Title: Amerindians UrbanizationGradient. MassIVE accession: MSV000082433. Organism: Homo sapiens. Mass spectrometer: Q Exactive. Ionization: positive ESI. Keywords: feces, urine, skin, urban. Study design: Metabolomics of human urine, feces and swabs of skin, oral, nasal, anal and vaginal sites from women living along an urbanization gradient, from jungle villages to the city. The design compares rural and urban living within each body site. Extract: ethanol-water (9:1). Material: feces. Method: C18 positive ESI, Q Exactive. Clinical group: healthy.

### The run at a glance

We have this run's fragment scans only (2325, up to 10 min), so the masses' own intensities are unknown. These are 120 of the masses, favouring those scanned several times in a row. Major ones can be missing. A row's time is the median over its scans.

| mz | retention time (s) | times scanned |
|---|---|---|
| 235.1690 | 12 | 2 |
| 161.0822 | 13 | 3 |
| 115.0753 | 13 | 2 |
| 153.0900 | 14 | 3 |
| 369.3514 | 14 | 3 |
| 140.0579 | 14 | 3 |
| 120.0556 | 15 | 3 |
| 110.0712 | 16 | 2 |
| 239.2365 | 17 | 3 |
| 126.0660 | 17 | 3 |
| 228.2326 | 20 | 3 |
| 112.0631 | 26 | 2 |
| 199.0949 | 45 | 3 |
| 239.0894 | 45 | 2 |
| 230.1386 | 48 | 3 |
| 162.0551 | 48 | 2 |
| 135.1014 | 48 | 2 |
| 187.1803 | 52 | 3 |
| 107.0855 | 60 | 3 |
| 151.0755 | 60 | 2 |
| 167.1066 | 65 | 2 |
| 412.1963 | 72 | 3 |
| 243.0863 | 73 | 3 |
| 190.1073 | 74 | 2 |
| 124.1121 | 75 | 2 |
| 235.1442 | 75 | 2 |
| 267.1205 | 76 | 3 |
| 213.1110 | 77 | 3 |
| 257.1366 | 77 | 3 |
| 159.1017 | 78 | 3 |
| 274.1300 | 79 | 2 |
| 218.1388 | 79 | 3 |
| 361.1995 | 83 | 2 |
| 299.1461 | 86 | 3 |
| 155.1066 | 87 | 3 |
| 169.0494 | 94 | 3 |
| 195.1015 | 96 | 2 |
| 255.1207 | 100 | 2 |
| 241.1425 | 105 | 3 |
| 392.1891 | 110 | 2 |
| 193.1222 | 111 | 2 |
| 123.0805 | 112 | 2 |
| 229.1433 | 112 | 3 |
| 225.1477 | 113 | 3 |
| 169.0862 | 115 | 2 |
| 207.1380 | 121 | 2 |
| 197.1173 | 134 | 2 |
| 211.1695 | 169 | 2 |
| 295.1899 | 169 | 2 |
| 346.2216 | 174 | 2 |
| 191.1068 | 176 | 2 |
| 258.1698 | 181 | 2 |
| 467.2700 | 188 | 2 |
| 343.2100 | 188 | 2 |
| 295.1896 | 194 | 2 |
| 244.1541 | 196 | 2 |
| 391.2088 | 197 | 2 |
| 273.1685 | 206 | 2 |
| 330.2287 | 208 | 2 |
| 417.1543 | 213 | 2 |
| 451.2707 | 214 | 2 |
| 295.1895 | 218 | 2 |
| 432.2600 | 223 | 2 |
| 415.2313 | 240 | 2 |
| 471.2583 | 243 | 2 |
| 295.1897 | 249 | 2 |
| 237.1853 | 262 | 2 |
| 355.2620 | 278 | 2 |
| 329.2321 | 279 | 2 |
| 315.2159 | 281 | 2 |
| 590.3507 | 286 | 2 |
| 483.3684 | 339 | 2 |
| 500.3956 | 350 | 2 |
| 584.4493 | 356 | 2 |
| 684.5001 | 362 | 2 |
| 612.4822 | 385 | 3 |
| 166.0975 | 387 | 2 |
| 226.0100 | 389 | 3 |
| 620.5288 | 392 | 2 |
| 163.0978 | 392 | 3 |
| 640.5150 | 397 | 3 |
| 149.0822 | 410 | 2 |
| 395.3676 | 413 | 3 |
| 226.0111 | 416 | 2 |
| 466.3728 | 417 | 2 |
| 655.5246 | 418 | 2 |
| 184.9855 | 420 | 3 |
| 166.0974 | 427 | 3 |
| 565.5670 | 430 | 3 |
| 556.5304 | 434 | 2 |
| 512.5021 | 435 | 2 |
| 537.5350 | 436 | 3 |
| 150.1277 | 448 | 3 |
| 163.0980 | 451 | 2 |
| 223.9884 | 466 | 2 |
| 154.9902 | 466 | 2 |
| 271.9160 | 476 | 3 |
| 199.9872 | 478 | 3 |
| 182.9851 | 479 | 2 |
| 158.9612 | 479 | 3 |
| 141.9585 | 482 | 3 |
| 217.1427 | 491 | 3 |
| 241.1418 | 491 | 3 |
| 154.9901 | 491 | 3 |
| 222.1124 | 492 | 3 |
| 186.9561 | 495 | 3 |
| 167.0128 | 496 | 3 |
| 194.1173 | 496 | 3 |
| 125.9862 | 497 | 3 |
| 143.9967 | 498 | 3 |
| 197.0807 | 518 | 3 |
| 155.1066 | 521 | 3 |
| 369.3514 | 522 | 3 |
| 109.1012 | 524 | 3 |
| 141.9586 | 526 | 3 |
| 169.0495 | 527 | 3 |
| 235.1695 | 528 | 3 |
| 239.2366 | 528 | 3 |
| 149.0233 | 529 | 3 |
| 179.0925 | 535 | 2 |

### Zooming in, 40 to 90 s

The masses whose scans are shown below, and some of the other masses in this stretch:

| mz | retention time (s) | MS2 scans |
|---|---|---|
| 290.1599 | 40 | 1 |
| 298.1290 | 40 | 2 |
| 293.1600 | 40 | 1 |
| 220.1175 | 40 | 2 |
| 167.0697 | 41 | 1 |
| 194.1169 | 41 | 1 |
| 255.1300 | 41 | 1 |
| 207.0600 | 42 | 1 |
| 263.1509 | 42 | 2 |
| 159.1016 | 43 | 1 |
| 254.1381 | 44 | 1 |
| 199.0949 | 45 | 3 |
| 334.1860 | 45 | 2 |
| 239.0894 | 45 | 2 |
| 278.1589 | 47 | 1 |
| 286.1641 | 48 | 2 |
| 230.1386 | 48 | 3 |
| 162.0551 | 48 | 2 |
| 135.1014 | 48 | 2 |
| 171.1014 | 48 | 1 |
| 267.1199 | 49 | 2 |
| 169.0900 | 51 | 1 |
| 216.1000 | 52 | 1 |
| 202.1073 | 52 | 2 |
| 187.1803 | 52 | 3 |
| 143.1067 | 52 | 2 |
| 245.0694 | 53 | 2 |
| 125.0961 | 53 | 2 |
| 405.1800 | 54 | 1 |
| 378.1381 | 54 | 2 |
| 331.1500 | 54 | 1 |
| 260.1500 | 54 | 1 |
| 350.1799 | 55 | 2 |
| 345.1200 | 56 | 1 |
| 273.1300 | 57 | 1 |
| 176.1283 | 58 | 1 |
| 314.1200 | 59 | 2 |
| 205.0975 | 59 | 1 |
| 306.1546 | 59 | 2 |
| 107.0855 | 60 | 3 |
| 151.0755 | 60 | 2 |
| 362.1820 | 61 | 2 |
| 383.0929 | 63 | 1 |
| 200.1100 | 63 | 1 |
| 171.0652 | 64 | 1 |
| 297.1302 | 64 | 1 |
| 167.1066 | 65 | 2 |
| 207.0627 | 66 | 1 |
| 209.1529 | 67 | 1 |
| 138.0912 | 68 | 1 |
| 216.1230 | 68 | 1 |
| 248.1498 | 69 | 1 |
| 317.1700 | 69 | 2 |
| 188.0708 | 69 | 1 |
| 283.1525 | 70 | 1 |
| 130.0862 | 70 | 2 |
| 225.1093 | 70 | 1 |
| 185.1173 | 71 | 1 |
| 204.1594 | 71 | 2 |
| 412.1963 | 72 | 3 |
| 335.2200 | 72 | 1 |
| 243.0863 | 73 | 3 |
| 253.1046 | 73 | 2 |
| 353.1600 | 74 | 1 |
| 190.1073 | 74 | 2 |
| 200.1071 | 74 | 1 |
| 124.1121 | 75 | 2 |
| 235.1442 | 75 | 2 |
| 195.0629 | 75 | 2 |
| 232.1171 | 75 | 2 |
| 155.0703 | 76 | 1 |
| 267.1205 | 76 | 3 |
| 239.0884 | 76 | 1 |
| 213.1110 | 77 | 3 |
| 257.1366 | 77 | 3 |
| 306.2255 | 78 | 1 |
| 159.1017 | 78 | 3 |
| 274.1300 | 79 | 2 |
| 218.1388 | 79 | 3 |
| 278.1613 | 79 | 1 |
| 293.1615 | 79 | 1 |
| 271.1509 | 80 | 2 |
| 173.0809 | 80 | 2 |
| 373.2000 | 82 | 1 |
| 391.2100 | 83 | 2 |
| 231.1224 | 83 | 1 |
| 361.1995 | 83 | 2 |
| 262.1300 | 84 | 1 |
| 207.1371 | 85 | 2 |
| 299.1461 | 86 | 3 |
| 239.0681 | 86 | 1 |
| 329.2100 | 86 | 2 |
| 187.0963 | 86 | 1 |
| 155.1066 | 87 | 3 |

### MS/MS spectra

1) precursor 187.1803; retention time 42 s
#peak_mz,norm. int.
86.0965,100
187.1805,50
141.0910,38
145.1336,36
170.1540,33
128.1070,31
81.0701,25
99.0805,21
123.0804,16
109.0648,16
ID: C10H23N2O+; most likely C10H22N2O as [M+H]+. No structure assigned.
Peak assignments:
187.1805: C10H23N2O+ precursor
170.1540: C10H20NO+
145.1336: C7H17N2O+
128.1070: C7H14NO+
99.0805: C6H11O+
86.0965: C5H12N+
81.0701: C6H9+

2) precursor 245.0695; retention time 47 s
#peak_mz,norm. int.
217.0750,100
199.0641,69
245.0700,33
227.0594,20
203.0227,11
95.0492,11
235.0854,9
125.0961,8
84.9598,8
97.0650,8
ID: Likely metal adduct ion.

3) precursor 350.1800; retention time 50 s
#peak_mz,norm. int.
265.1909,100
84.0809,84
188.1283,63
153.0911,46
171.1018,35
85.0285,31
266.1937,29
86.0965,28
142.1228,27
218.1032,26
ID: C15H28NO8+; most likely C15H27NO8 as [M+H]+. No structure assigned.
Peak assignments:
218.1032: C9H16NO5+
188.1283: C9H18NO3+
171.1018: C9H15O3+
153.0911: C9H13O2+
142.1228: C8H16NO+
86.0965: C5H12N+
85.0285: C4H5O2+
84.0809: C5H10N+

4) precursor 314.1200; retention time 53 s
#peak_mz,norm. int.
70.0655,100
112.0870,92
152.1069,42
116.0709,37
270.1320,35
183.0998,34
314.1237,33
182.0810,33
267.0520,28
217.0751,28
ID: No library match. Formula: undetermined. Small ions: 116.0709 C5H10NO2+, 70.0655 C4H8N+.

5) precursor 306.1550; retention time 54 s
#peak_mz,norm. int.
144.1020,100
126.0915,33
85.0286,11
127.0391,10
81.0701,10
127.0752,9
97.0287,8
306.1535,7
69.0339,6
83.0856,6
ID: Ion formula C13H24NO7+; adduct and structure open.
Peak assignments:
306.1535: C13H24NO7+ precursor
144.1020: C7H14NO2+
127.0752: C7H11O2+
127.0391: C6H7O3+
126.0915: C7H12NO+
97.0287: C5H5O2+
85.0286: C4H5O2+
83.0856: C6H11+
81.0701: C6H9+
69.0339: C4H5O+

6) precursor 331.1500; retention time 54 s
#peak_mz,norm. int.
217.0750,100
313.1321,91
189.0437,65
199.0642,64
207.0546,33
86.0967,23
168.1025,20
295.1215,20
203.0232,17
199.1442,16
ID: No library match. Formula: undetermined. Small ions: 86.0967 C5H12N+.

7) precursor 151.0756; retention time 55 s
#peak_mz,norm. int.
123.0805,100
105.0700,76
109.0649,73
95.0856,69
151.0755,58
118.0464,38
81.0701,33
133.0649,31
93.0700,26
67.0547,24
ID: Ion formula C9H11O2+; adduct and structure open.
Peak assignments:
151.0755: C9H11O2+ precursor
133.0649: C9H9O+
109.0649: C7H9O+
105.0700: C8H9+
95.0856: C7H11+
93.0700: C7H9+
81.0701: C6H9+
67.0547: C5H7+

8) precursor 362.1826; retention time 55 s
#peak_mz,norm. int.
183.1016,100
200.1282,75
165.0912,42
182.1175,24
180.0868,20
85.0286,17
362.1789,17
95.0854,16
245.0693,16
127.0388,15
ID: Ion formula C16H28NO8+; adduct and structure open.
Peak assignments:
362.1789: C16H28NO8+ precursor
200.1282: C10H18NO3+
183.1016: C10H15O3+
182.1175: C10H16NO2+
180.0868: C6H14NO5+
165.0912: C10H13O2+
127.0388: C6H7O3+
95.0854: C7H11+
85.0286: C4H5O2+

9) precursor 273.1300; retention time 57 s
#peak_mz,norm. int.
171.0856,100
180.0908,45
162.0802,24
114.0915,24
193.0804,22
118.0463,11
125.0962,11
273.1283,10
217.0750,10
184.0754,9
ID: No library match. Formula: undetermined.

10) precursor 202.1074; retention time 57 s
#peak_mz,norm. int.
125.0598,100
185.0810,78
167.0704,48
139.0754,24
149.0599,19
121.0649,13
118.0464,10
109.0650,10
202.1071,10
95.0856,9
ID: Ion formula C9H16NO4+; adduct and structure open.
Peak assignments:
202.1071: C9H16NO4+ precursor
185.0810: C9H13O4+
167.0704: C9H11O3+
149.0599: C9H9O2+
139.0754: C8H11O2+
125.0598: C7H9O2+
121.0649: C8H9O+
109.0650: C7H9O+
95.0856: C7H11+

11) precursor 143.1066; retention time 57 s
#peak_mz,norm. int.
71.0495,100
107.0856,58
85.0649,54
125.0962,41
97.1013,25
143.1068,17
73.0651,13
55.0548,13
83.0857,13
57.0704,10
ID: Ion formula C8H15O2+; adduct and structure open.
Peak assignments:
143.1068: C8H15O2+ precursor
107.0856: C8H11+
97.1013: C7H13+
85.0649: C5H9O+
83.0857: C6H11+
73.0651: C4H9O+
71.0495: C4H7O+
57.0704: C4H9+
55.0548: C4H7+

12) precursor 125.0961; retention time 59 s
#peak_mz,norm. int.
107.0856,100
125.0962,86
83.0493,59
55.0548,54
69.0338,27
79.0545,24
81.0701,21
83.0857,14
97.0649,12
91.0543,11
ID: Ion formula C8H13O+; adduct and structure open. Possibly formed in the source.
Peak assignments:
107.0856: C8H11+
97.0649: C6H9O+
91.0543: C7H7+
83.0857: C6H11+
83.0493: C5H7O+
81.0701: C6H9+
79.0545: C6H7+
69.0338: C4H5O+
55.0548: C4H7+

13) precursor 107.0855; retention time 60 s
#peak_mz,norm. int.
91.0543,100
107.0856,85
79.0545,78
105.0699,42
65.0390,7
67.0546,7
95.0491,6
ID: Ion formula C8H11+; adduct and structure open.
Peak assignments:
107.0856: C8H11+ precursor
91.0543: C7H7+
79.0545: C6H7+
67.0546: C5H7+
65.0390: C5H5+

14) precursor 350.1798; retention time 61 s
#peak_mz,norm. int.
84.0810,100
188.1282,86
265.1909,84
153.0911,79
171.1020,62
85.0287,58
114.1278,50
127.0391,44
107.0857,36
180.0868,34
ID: C15H28NO8+; most likely C15H27NO8 as [M+H]+. No structure assigned.
Peak assignments:
188.1282: C9H18NO3+
180.0868: C6H14NO5+
171.1020: C9H15O3+
153.0911: C9H13O2+
127.0391: C6H7O3+
114.1278: C7H16N+
107.0857: C8H11+
85.0287: C4H5O2+
84.0810: C5H10N+

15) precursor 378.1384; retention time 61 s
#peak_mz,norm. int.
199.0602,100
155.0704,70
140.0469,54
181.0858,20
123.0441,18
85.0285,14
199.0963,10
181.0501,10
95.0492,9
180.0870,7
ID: Glucosyringic acid, COc1cc(C(=O)O)cc(OC)c1OC1OC(CO)C(O)C(O)C1O or a close isomer (C15H20O10, [M+NH4]+).
Peak assignments:
199.0963: C10H15O4+
199.0602: C9H11O5+
181.0858: C10H13O3+
181.0501: C9H9O4+
180.0870: C6H14NO5+
155.0704: C8H11O3+
140.0469: C7H8O3+•
123.0441: C7H7O2+
95.0492: C6H7O+
85.0285: C4H5O2+
Ranked candidates for C15H20O10 [M+NH4]+:
Glucosyringic acid, COc1cc(C(=O)O)cc(OC)c1OC1OC(CO)C(O)C(O)C1O (0.40)
Benzoic acid + 1O, 2MeO, O-Hex, COc1cc(C(=O)OC2OC(CO)C(O)C(O)C2O)cc(OC)c1O (0.12)
none of these (0.48)

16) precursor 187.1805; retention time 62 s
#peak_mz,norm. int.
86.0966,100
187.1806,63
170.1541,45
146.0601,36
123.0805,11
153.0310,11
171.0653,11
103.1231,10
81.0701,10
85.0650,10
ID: C10H23N2O+; most likely C10H22N2O as [M+H]+. No structure assigned.
Peak assignments:
187.1806: C10H23N2O+ precursor
170.1541: C10H20NO+
103.1231: C5H15N2+
86.0966: C5H12N+
85.0650: C5H9O+
81.0701: C6H9+

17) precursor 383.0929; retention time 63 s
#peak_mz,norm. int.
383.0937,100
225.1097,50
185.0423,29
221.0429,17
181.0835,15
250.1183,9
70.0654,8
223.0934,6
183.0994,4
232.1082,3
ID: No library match. Formula: undetermined. Small ions: 70.0654 C4H8N+.

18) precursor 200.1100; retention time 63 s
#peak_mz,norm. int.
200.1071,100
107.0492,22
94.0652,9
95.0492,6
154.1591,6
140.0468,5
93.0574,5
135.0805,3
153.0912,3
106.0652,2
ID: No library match. Tentative formulas, best first: C10H18NOS+, score 0.80. Under C10H18NOS+: peaks explained: 107.0492 C7H7O+, 106.0652 C7H8N+, 95.0492 C6H7O+, 94.0652 C6H8N+.

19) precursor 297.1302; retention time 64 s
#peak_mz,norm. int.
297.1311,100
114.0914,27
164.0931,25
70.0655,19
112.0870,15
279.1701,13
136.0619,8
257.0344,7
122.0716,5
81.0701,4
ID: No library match. Tentative formulas, best first: C11H17N6O4+, score 0.15. Small ions: 112.0870 C5H10N3+, 81.0701 C6H9+, 70.0655 C4H8N+.

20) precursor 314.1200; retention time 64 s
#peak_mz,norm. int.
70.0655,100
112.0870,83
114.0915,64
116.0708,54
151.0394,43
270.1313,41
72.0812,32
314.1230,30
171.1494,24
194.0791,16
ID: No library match. Tentative formulas, best first: C10H24N3O4S2+, score 0.13. Losses from the precursor: CO2 to 270.1313. Small ions: 116.0708 C5H10NO2+, 114.0915 C6H12NO+, 112.0870 C5H10N3+, 72.0812 C4H10N+, 70.0655 C4H8N+.

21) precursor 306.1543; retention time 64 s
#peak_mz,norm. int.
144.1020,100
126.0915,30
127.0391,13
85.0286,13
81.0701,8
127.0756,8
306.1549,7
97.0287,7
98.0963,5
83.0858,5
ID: Ion formula C13H24NO7+; adduct and structure open.
Peak assignments:
306.1549: C13H24NO7+ precursor
144.1020: C7H14NO2+
127.0756: C7H11O2+
127.0391: C6H7O3+
126.0915: C7H12NO+
98.0963: C6H12N+
97.0287: C5H5O2+
85.0286: C4H5O2+
83.0858: C6H11+
81.0701: C6H9+

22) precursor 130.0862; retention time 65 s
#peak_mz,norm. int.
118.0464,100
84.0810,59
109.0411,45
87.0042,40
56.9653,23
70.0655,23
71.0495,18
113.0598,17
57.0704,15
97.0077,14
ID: C6H12NO2+; most likely C6H11NO2 as [M+H]+. No structure assigned. Much of the strong signal is not assigned to this ion.

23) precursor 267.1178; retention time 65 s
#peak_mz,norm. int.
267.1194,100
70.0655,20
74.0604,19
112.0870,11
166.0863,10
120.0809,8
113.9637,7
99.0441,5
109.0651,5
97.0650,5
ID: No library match. Formula: undetermined. Small ions: 120.0809 C8H10N+, 112.0870 C5H10N3+, 109.0651 C7H9O+, 97.0650 C6H9O+, 74.0604 C3H8NO+, 70.0655 C4H8N+.

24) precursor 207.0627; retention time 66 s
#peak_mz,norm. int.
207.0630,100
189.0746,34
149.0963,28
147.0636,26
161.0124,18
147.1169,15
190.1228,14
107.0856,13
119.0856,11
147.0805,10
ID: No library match. Formula: undetermined. Small ions: 107.0856 C8H11+.

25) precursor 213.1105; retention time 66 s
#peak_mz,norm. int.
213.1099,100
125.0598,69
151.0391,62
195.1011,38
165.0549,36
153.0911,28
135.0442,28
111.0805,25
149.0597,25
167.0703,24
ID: Best ion formula, uncertain: C9H18NaO4+. The call may need more than this one scan.

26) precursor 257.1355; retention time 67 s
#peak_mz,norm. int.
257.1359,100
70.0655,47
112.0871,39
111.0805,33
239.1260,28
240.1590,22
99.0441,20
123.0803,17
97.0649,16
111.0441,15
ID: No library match. Formula: undetermined. Losses from the precursor: H2O to 239.1260.

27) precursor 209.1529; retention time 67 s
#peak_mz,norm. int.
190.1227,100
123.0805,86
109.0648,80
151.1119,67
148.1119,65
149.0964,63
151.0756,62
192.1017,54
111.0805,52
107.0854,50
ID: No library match. Formula: undetermined. Small ions: 151.1119 C10H15O+, 148.1119 C10H14N+, 107.0854 C8H11+.

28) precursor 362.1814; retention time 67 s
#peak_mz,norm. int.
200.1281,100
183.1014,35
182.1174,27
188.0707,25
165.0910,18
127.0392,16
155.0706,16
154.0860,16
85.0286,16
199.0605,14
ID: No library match. Tentative formulas, best first: C16H28NO8+, score 0.80. Under C16H28NO8+: assigned product ions: 200.1281 C10H18NO3+, 199.0605 C9H11O5+, 188.0707 C11H10NO2+, 183.1014 C10H15O3+, 182.1174 C10H16NO2+, 165.0910 C10H13O2+, 155.0706 C8H11O3+, 154.0860 C8H12NO2+, 127.0392 C6H7O3+, 85.0286 C4H5O2+. Losses from the precursor: C6H10O5 to 200.1281, C6H12O6 to 182.1174.

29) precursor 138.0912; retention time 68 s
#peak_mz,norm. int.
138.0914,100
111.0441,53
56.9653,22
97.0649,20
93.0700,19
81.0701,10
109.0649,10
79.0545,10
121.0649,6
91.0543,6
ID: Ion formula C8H12NO+; adduct and structure open.
Peak assignments:
138.0914: C8H12NO+ precursor
121.0649: C8H9O+
109.0649: C7H9O+
97.0649: C6H9O+
93.0700: C7H9+
91.0543: C7H7+
81.0701: C6H9+
79.0545: C6H7+

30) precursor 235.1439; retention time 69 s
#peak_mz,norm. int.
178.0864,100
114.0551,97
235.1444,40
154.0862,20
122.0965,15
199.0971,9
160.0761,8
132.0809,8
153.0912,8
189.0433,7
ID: Best ion formula, uncertain: C13H19N2O2+.
Peak assignments:
235.1444: C13H19N2O2+ precursor
178.0864: C10H12NO2+
160.0761: C10H10NO+
154.0862: C8H12NO2+
153.0912: C9H13O2+
132.0809: C9H10N+
122.0965: C8H12N+
114.0551: C5H8NO2+

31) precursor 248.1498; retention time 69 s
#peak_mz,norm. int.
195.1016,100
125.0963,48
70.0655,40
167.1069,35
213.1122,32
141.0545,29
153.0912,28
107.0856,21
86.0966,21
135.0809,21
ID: Ion formula C11H22NO5+; adduct and structure open.
Peak assignments:
213.1122: C11H17O4+
195.1016: C11H15O3+
167.1069: C10H15O2+
153.0912: C9H13O2+
107.0856: C8H11+

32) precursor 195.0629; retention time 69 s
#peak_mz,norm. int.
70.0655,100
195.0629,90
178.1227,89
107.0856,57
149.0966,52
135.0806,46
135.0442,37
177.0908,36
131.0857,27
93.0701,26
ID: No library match. Formula: undetermined. Small ions: 93.0701 C7H9+.

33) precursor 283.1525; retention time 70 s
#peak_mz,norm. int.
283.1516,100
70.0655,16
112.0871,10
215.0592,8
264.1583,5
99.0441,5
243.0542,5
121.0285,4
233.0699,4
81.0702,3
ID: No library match. Formula: undetermined. Small ions: 81.0702 C6H9+, 70.0655 C4H8N+.

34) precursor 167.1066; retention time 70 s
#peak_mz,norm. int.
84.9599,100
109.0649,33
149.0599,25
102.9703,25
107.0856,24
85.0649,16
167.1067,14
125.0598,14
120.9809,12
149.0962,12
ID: C10H15O2+; most likely C10H14O2 as [M+H]+. No structure assigned.

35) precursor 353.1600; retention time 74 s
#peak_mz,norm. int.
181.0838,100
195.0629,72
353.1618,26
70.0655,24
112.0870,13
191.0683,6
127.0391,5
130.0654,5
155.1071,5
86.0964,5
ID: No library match. Formula: undetermined. Small ions: 130.0654 C9H8N+, 112.0870 C5H10N3+, 70.0655 C4H8N+.

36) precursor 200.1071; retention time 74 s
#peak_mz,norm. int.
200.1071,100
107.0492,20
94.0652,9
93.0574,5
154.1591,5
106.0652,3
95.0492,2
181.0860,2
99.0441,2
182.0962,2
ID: C13H14NO+; most likely C13H13NO as [M+H]+. No structure assigned.
Peak assignments:
200.1071: C13H14NO+ precursor
182.0962: C13H12N+
107.0492: C7H7O+
106.0652: C7H8N+
95.0492: C6H7O+
94.0652: C6H8N+
93.0574: C6H7N+•

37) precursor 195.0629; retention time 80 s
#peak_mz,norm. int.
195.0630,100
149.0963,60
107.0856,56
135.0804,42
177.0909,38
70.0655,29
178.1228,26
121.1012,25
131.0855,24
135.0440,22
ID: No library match. Formula: undetermined.

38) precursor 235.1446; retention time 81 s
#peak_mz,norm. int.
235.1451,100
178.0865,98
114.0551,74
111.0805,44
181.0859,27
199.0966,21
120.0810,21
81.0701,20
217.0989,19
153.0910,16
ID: Best ion formula, uncertain: C13H19N2O2+. This scan alone may not settle the call.
Peak assignments:
235.1451: C13H19N2O2+ precursor
178.0865: C10H12NO2+
153.0910: C9H13O2+
120.0810: C8H10N+
114.0551: C5H8NO2+
111.0805: C7H11O+
81.0701: C6H9+

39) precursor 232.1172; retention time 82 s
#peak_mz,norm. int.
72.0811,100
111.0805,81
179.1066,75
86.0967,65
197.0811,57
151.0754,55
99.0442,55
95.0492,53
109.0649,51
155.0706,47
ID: Best ion formula, uncertain: C10H18NO5+.
Peak assignments:
197.0811: C10H13O4+
155.0706: C8H11O3+
151.0754: C9H11O2+
111.0805: C7H11O+
109.0649: C7H9O+
99.0442: C5H7O2+
95.0492: C6H7O+
86.0967: C5H12N+
72.0811: C4H10N+
Ranked candidates for C10H14O5 [M+NH4]+:
Decarestrictine B, CC1CC2OC2C(O)CC(=O)CC(=O)O1 (0.10)
none of these (0.90)

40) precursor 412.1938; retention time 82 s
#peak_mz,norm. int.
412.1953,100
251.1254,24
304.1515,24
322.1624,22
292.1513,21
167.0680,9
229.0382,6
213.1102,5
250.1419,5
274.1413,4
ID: Best ion formula, uncertain: C20H30NO8+.

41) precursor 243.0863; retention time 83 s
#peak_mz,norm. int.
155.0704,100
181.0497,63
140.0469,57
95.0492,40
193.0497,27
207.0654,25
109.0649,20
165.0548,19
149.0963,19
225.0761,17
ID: Tentatively 2,3-dihydroxy-1-(4-hydroxy-3,5-dimethoxyphenyl)propan-1-one, COc1cc(C(=O)C(O)CO)cc(OC)c1O (C11H14O6, [M+H]+).
Peak assignments:
225.0761: C11H13O5+
207.0654: C11H11O4+
193.0497: C10H9O4+
181.0497: C9H9O4+
165.0548: C9H9O3+
155.0704: C8H11O3+
140.0469: C7H8O3+•
109.0649: C7H9O+
95.0492: C6H7O+
Ranked candidates for C11H14O6 [M+H]+:
2,3-dihydroxy-1-(4-hydroxy-3,5-dimethoxyphenyl)propan-1-one, COc1cc(C(=O)C(O)CO)cc(OC)c1O (0.60)
methyl 2-hydroxy-2-(4-hydroxy-3,5-dimethoxyphenyl)acetate, COC(=O)C(O)c1cc(OC)c(O)c(OC)c1 (0.03)
none of these (0.37)

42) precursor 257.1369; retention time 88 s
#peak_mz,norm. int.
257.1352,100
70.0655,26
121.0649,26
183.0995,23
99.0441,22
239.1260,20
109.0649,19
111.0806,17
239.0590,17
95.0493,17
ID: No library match. Formula: undetermined. Losses from the precursor: H2O to 239.1260. Small ions: 111.0806 C7H11O+, 109.0649 C7H9O+, 95.0493 C6H7O+, 70.0655 C4H8N+.

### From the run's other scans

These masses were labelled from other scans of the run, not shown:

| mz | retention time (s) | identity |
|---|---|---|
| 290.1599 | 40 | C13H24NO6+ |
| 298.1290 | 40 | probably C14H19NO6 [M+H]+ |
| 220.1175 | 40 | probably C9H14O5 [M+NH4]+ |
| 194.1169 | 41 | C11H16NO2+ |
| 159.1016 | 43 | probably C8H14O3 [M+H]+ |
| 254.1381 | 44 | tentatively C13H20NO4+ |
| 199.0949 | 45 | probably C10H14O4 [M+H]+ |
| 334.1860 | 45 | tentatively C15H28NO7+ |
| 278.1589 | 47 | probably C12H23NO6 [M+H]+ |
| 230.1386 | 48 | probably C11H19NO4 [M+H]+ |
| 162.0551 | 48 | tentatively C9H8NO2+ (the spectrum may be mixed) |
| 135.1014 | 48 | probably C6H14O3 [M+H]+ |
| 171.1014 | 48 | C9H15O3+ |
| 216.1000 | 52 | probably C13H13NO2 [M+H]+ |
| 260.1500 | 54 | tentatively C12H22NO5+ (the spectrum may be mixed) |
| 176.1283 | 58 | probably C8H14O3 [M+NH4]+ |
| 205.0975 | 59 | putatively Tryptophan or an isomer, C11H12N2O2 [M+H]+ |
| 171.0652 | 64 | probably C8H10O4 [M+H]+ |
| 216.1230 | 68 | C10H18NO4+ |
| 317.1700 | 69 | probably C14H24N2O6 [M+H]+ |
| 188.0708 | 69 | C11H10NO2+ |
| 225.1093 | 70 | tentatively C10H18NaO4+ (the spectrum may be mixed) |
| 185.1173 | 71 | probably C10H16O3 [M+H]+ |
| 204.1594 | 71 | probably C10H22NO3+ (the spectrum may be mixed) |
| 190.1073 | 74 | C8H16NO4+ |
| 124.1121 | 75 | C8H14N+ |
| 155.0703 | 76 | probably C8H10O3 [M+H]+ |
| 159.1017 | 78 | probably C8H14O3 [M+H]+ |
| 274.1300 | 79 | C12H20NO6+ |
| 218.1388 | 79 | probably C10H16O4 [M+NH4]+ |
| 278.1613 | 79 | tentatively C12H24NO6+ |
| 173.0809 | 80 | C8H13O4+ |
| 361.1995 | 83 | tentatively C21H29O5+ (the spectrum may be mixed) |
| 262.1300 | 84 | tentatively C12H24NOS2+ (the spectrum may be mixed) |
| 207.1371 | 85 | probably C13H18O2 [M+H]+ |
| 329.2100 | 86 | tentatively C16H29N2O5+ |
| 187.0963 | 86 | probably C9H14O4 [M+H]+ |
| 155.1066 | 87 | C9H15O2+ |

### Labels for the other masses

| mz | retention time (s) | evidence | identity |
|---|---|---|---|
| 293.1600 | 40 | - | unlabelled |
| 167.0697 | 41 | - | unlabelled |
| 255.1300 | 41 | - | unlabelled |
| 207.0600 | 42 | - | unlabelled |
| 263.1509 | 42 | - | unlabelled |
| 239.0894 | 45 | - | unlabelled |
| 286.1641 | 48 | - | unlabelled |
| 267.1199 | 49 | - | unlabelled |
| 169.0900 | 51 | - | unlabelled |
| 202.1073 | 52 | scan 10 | C9H16NO4+ |
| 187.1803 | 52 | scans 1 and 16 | probably C10H22N2O [M+H]+ |
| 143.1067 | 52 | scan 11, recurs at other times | C8H15O2+ (perhaps background, or a peak's tail) |
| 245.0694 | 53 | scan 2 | probably a metal adduct ion |
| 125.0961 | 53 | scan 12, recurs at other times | C8H13O+ (perhaps background, or a peak's tail) |
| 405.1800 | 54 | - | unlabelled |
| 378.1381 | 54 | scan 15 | Glucosyringic acid or an isomer, C15H20O10 [M+NH4]+ |
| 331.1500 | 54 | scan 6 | unlabelled |
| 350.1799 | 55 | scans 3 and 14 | probably C15H27NO8 [M+H]+ |
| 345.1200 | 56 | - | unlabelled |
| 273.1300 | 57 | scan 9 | unlabelled |
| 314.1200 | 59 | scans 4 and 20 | unlabelled |
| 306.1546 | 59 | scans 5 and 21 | C13H24NO7+ |
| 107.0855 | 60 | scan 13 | C8H11+ |
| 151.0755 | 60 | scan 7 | C9H11O2+ |
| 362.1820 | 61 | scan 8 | C16H28NO8+ |
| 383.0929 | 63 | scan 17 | unlabelled |
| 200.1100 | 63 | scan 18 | unlabelled |
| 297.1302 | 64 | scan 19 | unlabelled |
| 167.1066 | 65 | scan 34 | probably C10H14O2 [M+H]+ |
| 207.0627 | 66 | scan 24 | unlabelled |
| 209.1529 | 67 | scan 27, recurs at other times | unlabelled (perhaps background, or a peak's tail) |
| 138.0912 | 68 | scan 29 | C8H12NO+ |
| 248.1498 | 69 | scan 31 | C11H22NO5+ |
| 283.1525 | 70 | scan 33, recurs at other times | unlabelled (perhaps background, or a peak's tail) |
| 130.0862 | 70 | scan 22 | probably C6H11NO2 [M+H]+ (the spectrum may be mixed) |
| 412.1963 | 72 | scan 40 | tentatively C20H30NO8+ |
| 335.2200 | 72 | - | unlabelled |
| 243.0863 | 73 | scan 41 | tentatively 2,3-dihydroxy-1-(4-hydroxy-3,5-dimethoxyphenyl)propan-1-one, C11H14O6 [M+H]+ |
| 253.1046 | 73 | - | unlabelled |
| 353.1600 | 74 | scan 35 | unlabelled |
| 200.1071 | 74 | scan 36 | probably C13H13NO [M+H]+ |
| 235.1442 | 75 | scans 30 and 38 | tentatively C13H19N2O2+ |
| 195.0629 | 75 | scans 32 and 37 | unlabelled |
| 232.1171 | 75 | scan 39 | tentatively C10H18NO5+ |
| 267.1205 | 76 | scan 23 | unlabelled |
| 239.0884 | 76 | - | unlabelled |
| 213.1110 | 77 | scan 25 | tentatively C9H18NaO4+ |
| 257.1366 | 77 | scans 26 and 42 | unlabelled |
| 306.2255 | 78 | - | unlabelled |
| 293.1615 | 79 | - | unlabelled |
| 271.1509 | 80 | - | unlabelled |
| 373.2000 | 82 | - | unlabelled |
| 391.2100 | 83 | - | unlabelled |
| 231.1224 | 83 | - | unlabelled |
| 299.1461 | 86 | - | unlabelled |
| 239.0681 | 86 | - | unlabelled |